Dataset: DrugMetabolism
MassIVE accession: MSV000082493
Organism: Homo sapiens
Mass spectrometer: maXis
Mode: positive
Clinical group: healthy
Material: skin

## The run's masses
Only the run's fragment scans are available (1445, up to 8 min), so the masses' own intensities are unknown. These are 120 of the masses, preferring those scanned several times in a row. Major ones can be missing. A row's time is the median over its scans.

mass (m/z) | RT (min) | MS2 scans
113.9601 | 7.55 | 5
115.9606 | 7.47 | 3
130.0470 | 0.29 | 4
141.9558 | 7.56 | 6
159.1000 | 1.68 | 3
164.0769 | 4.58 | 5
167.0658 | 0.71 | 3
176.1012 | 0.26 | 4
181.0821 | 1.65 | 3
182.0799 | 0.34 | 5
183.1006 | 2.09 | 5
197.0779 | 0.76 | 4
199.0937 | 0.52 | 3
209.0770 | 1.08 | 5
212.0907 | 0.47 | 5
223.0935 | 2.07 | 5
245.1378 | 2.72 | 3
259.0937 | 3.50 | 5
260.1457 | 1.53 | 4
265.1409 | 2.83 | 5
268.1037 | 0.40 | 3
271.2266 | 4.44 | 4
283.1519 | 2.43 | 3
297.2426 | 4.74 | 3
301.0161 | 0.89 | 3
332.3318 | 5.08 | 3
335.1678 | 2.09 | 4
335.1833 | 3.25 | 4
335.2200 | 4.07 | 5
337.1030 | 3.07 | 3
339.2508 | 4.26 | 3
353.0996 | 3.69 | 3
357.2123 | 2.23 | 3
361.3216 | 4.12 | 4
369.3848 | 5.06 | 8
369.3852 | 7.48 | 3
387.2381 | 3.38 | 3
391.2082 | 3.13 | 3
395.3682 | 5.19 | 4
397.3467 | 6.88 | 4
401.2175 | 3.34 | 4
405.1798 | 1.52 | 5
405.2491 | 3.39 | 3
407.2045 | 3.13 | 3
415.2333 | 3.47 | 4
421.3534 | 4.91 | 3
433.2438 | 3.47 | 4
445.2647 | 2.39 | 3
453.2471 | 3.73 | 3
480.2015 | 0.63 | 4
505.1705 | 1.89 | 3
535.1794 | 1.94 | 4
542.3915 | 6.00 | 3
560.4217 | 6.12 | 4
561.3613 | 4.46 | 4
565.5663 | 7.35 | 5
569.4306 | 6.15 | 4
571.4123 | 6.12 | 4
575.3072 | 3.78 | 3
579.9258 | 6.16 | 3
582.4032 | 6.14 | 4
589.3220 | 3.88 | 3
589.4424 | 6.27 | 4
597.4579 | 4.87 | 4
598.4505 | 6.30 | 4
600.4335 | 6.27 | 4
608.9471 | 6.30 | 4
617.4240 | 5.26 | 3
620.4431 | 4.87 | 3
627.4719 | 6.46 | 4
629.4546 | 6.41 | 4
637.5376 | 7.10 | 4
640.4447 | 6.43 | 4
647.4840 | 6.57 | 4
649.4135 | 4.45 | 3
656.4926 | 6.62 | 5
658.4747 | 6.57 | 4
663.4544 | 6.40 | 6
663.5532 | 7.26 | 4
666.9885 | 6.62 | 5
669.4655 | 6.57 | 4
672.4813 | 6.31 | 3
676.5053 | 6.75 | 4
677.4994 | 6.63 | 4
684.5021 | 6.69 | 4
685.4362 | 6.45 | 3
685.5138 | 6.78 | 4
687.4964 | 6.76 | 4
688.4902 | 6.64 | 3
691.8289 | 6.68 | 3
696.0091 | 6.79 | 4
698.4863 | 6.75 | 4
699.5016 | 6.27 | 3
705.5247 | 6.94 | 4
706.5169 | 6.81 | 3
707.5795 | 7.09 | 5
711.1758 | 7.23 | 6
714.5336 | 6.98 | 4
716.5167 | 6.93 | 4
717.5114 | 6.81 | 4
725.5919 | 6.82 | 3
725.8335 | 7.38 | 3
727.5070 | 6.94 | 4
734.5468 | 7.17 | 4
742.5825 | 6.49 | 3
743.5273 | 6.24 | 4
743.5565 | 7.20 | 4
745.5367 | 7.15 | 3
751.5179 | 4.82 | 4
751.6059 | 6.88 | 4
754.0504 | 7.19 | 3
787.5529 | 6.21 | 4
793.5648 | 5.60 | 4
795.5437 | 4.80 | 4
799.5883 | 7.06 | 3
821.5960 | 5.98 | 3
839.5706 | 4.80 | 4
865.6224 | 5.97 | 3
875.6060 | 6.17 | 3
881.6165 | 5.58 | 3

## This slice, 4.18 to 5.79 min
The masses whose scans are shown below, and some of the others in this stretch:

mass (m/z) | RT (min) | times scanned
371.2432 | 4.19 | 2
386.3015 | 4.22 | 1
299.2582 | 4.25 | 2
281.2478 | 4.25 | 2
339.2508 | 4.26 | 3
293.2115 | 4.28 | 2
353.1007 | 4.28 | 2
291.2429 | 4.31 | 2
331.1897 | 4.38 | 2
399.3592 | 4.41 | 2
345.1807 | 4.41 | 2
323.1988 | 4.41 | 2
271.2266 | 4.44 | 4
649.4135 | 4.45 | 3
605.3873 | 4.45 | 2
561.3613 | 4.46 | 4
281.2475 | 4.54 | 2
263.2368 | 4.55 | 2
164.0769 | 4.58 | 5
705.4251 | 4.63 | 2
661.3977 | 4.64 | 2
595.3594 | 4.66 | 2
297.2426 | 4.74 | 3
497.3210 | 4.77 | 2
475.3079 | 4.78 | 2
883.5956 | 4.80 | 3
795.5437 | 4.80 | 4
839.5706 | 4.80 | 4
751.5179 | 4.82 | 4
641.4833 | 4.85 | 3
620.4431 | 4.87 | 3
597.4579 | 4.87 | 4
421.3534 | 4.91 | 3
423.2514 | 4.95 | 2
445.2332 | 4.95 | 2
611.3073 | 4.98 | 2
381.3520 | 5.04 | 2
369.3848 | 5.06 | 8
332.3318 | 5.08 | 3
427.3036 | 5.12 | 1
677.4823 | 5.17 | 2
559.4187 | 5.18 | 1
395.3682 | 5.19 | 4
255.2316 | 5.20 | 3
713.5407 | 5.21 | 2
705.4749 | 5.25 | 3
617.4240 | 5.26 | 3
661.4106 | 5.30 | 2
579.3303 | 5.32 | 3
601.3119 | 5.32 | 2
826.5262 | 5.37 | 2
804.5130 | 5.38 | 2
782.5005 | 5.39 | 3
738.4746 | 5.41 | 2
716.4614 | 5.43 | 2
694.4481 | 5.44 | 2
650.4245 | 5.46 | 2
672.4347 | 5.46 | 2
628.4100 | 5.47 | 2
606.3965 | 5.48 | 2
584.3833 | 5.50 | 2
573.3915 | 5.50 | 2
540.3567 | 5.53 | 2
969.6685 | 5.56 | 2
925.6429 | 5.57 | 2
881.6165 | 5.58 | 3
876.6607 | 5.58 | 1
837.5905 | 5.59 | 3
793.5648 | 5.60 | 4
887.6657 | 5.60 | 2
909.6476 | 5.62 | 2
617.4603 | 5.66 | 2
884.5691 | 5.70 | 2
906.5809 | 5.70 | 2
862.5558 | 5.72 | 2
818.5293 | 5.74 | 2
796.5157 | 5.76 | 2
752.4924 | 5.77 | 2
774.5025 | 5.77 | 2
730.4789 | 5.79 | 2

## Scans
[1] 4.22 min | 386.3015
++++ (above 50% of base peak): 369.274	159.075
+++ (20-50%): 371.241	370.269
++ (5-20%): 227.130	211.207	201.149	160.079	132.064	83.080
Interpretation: Losses from the precursor: NH3 to 369.274. Tentative composition C20H40N3O4+. (p = 0.59)

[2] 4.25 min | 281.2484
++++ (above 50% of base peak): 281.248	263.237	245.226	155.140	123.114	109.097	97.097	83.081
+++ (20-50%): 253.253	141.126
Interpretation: Losses from the precursor: H2O to 263.237, CO to 253.253, 2 H2O to 245.226. The ion is C18H33O2+. Much of the strong signal is not assigned to this ion.

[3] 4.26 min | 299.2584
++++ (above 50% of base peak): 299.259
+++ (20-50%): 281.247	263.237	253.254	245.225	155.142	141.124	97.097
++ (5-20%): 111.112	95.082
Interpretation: Losses from the precursor: H2O to 281.247, 2 H2O to 263.237, CH2O2 to 253.254, 3 H2O to 245.225. The ion is C18H35O3+. A better scan would help confirm this.

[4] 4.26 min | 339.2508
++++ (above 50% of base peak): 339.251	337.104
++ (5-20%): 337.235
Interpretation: Tentative composition C18H36NaO4+. A better scan would help confirm this.

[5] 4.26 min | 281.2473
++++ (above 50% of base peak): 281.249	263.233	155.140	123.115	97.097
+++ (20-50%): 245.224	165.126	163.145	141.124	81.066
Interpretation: Losses from the precursor: 2 H2O to 245.224. The ion is C18H33O2+. Much of the strong signal is not assigned to this ion.

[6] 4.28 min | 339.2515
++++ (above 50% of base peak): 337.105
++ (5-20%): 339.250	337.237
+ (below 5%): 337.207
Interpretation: Tentative composition C18H36NaO4+. Much of the strong signal is not assigned to this ion.

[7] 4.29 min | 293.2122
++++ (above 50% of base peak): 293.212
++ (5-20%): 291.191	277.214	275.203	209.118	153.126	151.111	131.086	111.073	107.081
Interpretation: Tentative composition C18H29O3+.

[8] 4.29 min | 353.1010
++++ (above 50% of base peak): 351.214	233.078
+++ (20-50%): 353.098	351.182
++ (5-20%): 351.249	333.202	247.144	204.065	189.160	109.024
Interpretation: The ion is C18H18NaO6+. A better scan would help confirm this.

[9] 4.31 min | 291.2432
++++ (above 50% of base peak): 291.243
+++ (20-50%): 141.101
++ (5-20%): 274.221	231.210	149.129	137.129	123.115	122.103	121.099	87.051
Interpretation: The ion is C18H31N2O+. A better scan would help confirm this.

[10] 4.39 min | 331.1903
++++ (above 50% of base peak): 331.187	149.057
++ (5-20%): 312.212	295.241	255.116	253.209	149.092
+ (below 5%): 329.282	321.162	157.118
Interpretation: C18H28NaO4+; most likely C18H28O4 as [M+Na]+. No structure assigned. This ion alone may not settle the call. (p = 0.73)

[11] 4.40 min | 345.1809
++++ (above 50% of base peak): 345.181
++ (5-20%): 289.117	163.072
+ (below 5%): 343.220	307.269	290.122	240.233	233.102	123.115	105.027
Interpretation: Losses from the precursor: C4H8 to 289.117. Tentative composition C19H25N2O4+. A better scan would help confirm this.

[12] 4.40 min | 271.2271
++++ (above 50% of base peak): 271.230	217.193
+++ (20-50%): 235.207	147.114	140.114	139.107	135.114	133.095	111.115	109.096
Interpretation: Losses from the precursor: 2 H2O to 235.207, 3 H2O to 217.193. Tentative composition C16H31O3+.

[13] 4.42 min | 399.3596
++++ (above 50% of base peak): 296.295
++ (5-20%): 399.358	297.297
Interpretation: [M+H]+ of C23H46N2O3; probably pendecamaine, CCCCCCCCCCCCCCCC(=O)NCCC[N+](C)(C)CC(=O)[O-] or a near isomer. (p = 0.80) Likely class: Carboxylic acids and derivatives.

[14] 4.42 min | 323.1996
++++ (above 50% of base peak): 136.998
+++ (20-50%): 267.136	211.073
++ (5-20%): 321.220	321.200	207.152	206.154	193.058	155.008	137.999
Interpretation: Losses from the precursor: C4H8 to 267.136. C15H32O5P+; most likely C15H31O5P as [M+H]+. No structure assigned. A better scan would help confirm this. (p = 0.74)

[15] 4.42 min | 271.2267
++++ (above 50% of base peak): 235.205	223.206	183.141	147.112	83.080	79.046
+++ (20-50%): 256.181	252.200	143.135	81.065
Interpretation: Losses from the precursor: 2 H2O to 235.205. Fragment formulas: 235.205 C16H27O+, 223.206 C15H27O+. Tentative composition C16H31O3+.

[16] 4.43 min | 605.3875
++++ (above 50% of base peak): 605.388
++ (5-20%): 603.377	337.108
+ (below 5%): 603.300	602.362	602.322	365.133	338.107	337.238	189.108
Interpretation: Tentative composition C29H58NaO11+. This ion alone may not settle the call.

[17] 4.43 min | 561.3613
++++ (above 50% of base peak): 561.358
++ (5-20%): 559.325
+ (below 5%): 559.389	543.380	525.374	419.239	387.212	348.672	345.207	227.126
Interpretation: Tentative composition C26H55N2NaO7P+. This ion alone may not settle the call.

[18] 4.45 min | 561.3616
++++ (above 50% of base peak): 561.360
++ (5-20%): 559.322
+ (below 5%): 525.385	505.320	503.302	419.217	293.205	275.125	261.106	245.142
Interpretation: Tentative composition C26H55N2NaO7P+. This ion alone may not settle the call. (p = 0.53)

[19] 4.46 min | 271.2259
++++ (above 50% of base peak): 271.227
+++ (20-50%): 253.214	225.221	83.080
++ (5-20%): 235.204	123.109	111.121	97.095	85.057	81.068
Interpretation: Losses from the precursor: H2O to 253.214, 2 H2O to 235.204, CH2O2 to 225.221. Tentative composition C16H31O3+.

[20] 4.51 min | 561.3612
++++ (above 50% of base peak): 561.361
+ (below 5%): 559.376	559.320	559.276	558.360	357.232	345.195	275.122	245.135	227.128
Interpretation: Tentative composition C27H54NaO10+. This ion alone may not settle the call.

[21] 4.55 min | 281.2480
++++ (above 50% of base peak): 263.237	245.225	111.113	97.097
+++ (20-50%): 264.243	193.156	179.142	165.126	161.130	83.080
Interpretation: Losses from the precursor: H2O to 263.237, 2 H2O to 245.225. The ion is C18H33O2+. A better scan would help confirm this. Much of the strong signal is not assigned to this ion.

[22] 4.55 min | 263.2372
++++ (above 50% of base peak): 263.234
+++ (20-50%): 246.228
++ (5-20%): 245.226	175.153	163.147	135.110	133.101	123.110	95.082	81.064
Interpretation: Losses from the precursor: H2O to 245.226. Assigned product ions: 245.226 C18H29+, 163.147 C12H19+, 133.101 C10H13+. Tentative composition C18H31O+.

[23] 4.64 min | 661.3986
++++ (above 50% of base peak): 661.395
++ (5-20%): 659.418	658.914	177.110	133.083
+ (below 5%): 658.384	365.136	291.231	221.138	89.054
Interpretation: Tentative composition C30H61O15+.

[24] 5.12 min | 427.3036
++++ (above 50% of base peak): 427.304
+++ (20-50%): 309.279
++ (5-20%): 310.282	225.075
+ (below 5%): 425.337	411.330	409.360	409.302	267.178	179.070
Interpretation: Candidate ion formulas, none certain: C24H43O6+, score 0.36. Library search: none.

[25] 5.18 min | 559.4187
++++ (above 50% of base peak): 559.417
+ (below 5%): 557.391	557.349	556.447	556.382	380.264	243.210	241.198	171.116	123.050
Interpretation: By mass alone: 171.116 C13H15+. No confident formula. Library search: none.

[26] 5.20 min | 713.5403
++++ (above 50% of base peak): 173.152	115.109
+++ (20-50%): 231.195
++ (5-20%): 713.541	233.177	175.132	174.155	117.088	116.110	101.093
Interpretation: Tentative composition C37H77O12+. A better scan would help confirm this. (p = 0.75).
Possible structures for C37H76O12 [M+H]+ (probability): 0.12 CCCCOCC(C)OCC(C)OCC(C)OCC(C)OCC(C)OCC(C)OCC(C)OCC(C)OCC(C)OCC(C)OCC(C)O; 0.12 CCCCOC(C)COC(C)COC(C)COC(C)COC(C)COC(C)COC(C)COC(C)COC(C)COC(C)COC(C)CO; 0.06 CCCCOCCCOCCCOCCCOCCCOCCCOCCCOCCCOCCCOCCCOCCCOCCCO; 0.70 other

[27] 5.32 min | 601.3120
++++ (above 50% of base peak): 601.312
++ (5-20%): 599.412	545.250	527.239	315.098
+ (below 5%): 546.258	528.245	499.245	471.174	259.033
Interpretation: Losses from the precursor: C4H8 to 545.250. C28H51NaO10P+; most likely C28H51O10P as [M+Na]+. No structure assigned. A better scan would help confirm this. (p = 0.74)

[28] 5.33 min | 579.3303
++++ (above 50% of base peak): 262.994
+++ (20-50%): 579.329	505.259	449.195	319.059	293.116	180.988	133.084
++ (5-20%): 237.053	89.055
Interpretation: Appears at about the same time as scan 27, and together they fit one molecule, C28H51O10P, as [M+Na]+ there and [M+H]+ here. So this ion is probably C28H52O10P+.

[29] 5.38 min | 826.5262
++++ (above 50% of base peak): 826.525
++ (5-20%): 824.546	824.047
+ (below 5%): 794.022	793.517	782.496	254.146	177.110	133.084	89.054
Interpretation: Tentative composition C46H78NNaO8P+. This ion alone may not settle the call.

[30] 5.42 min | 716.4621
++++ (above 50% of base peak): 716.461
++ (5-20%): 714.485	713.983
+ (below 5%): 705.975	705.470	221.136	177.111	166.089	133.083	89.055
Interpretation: Tentative composition C34H70NO12S+. A better scan would help confirm this.

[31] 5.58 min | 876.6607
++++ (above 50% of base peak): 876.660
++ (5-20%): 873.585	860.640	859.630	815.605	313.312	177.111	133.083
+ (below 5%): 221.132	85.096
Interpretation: Losses from the precursor: NH3 to 859.630. Tentative composition C44H94NO15+. (p = 0.58)

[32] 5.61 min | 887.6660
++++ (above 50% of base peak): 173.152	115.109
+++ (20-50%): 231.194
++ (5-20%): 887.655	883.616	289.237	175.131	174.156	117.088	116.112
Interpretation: Tentative composition C46H95O15+. (p = 0.71). Likely class: Organooxygen compounds. A better scan would help confirm this.
Possible structures for C46H94O15 [M+H]+ (probability): 0.20 CCCCOCC(C)OCC(C)OCC(C)OCC(C)OCC(C)OCC(C)OCC(C)OCC(C)OCC(C)OCC(C)OCC(C)OCC(C)OCC(C)OCC(C)O; 0.17 CCCCOC(C)COC(C)COC(C)COC(C)COC(C)COC(C)COC(C)COC(C)COC(C)COC(C)COC(C)COC(C)COC(C)COC(C)CO; 0.63 other

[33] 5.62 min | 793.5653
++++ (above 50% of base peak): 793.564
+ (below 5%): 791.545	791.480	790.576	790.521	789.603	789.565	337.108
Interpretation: The ion is C40H82NaO13+. This ion alone may not settle the call.

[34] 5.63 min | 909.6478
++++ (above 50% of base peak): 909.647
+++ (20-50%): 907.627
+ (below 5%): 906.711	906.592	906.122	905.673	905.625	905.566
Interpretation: Tentative composition C46H94NaO15+. This ion alone may not settle the call.

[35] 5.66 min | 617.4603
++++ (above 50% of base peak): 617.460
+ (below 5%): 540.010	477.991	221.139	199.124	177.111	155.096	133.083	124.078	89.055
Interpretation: The ion is C32H66NaO9+. This ion alone may not settle the call.

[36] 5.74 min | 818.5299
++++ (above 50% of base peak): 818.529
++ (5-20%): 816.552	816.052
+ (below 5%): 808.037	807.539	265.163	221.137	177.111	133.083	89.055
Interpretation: Tentative composition C44H78NNaO9P+. This ion alone may not settle the call.

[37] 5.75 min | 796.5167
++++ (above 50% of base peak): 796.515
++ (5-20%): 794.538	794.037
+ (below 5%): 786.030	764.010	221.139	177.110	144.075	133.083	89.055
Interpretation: Tentative composition C45H76NNaO7P+. This ion alone may not settle the call.

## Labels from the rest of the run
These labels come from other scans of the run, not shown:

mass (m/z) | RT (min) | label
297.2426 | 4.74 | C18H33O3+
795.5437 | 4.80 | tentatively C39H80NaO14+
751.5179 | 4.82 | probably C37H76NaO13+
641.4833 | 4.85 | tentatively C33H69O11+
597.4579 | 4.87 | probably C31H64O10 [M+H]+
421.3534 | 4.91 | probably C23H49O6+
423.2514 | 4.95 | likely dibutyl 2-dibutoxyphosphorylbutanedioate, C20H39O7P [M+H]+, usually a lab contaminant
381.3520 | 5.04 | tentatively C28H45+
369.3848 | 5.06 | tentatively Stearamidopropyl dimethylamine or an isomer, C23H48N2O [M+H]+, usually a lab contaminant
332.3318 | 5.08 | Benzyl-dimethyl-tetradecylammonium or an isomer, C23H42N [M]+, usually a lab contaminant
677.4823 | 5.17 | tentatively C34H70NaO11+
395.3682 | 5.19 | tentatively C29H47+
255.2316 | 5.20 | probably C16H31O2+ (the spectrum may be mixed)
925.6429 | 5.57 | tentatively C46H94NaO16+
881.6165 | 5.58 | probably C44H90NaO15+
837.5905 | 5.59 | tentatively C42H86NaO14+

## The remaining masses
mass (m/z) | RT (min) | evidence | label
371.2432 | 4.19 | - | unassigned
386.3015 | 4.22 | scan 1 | tentatively C20H40N3O4+
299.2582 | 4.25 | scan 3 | probably C18H35O3+
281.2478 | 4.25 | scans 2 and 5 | probably C18H33O2+ (the spectrum may be mixed)
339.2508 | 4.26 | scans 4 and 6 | tentatively C18H36NaO4+
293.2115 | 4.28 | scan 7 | tentatively C18H29O3+
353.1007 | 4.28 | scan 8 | probably C18H18NaO6+
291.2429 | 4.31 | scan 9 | probably C18H31N2O+
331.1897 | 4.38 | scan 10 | probably C18H28O4 [M+Na]+
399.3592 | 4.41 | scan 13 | likely pendecamaine or an isomer, C23H46N2O3 [M+H]+, usually a lab contaminant
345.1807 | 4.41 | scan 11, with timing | tentatively C19H25N2O4+, though it may just be [M+Na]+ of the molecule that gives 323.1988 (C15H31O5P)
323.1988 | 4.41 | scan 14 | probably C15H31O5P [M+H]+
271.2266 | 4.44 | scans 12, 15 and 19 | tentatively C16H31O3+
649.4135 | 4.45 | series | likely a PEG-type polymer or detergent, one of a series with steps of C2H4O
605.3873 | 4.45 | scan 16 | tentatively C29H58NaO11+, in a PEG-type series, so probably a contaminant
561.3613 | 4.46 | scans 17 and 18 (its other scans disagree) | tentatively C26H55N2NaO7P+
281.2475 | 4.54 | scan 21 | probably C18H33O2+ (the spectrum may be mixed)
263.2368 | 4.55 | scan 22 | tentatively C18H31O+
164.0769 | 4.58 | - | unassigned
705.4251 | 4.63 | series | likely a PEG-type polymer or detergent, one of a series with steps of C2H4O
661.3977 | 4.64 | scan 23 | tentatively C30H61O15+, in a PEG-type series, so probably a contaminant
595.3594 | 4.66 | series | likely a PEG-type polymer or detergent, one of a series with steps of C2H4O
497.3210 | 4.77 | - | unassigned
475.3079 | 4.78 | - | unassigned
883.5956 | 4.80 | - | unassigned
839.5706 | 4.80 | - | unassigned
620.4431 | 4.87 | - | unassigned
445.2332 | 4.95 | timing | probably [M+Na]+ of the molecule that gives 423.2514 (likely dibutyl 2-dibutoxyphosphorylbutanedioate), usually a lab contaminant
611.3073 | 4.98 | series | likely a PEG-type polymer or detergent, one of a series with steps of C2H4O
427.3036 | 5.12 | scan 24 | unassigned
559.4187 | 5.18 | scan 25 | unassigned
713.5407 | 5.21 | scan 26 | tentatively C37H77O12+
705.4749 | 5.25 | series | likely a PEG-type polymer or detergent, one of a series with steps of C2H4O
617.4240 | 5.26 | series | likely a PEG-type polymer or detergent, one of a series with steps of C2H4O
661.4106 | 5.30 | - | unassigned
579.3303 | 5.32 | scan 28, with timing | probably [M+H]+ of the molecule that gives 601.3119 (C28H51O10P)
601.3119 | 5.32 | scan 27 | probably C28H51O10P [M+Na]+
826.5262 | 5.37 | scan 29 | tentatively C46H78NNaO8P+, in a PEG-type series, so probably a contaminant
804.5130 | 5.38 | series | likely a PEG-type polymer or detergent, one of a series with steps of C2H4O
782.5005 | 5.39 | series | likely a PEG-type polymer or detergent, one of a series with steps of C2H4O
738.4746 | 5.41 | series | likely a PEG-type polymer or detergent, one of a series with steps of C2H4O
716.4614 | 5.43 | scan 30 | tentatively C34H70NO12S+, in a PEG-type series, so probably a contaminant
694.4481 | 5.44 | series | likely a PEG-type polymer or detergent, one of a series with steps of C2H4O
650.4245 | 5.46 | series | likely a PEG-type polymer or detergent, one of a series with steps of C2H4O
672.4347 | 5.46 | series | likely a PEG-type polymer or detergent, one of a series with steps of C2H4O
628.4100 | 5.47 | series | likely a PEG-type polymer or detergent, one of a series with steps of C2H4O
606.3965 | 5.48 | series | likely a PEG-type polymer or detergent, one of a series with steps of C2H4O
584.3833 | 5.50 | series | likely a PEG-type polymer or detergent, one of a series with steps of C2H4O
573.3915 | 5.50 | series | likely a PEG-type polymer or detergent, one of a series with steps of C2H4O
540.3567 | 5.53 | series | likely a PEG-type polymer or detergent, one of a series with steps of C2H4O
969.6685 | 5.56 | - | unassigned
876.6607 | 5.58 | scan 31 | tentatively C44H94NO15+
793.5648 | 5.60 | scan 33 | probably C40H82NaO13+
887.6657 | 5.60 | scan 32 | tentatively C46H95O15+
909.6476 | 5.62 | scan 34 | tentatively C46H94NaO15+
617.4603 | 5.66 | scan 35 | probably C32H66NaO9+
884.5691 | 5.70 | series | likely a PEG-type polymer or detergent, one of a series with steps of C2H4O
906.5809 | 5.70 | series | likely a PEG-type polymer or detergent, one of a series with steps of C2H4O
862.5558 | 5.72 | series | likely a PEG-type polymer or detergent, one of a series with steps of C2H4O
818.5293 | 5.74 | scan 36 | tentatively C44H78NNaO9P+, in a PEG-type series, so probably a contaminant
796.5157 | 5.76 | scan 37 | tentatively C45H76NNaO7P+, in a PEG-type series, so probably a contaminant
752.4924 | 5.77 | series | likely a PEG-type polymer or detergent, one of a series with steps of C2H4O
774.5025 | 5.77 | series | likely a PEG-type polymer or detergent, one of a series with steps of C2H4O
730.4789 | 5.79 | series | likely a PEG-type polymer or detergent, one of a series with steps of C2H4O

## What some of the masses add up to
- At 4.95 min, 2 masses probably come from one molecule, likely dibutyl 2-dibutoxyphosphorylbutanedioate (C20H39O7P), usually a lab contaminant: 423.2514 [M+H]+ and 445.2332 [M+Na]+.
- At 5.32 min, 2 masses probably come from one molecule, C28H51O10P: 601.3119 [M+Na]+ and 579.3303 [M+H]+.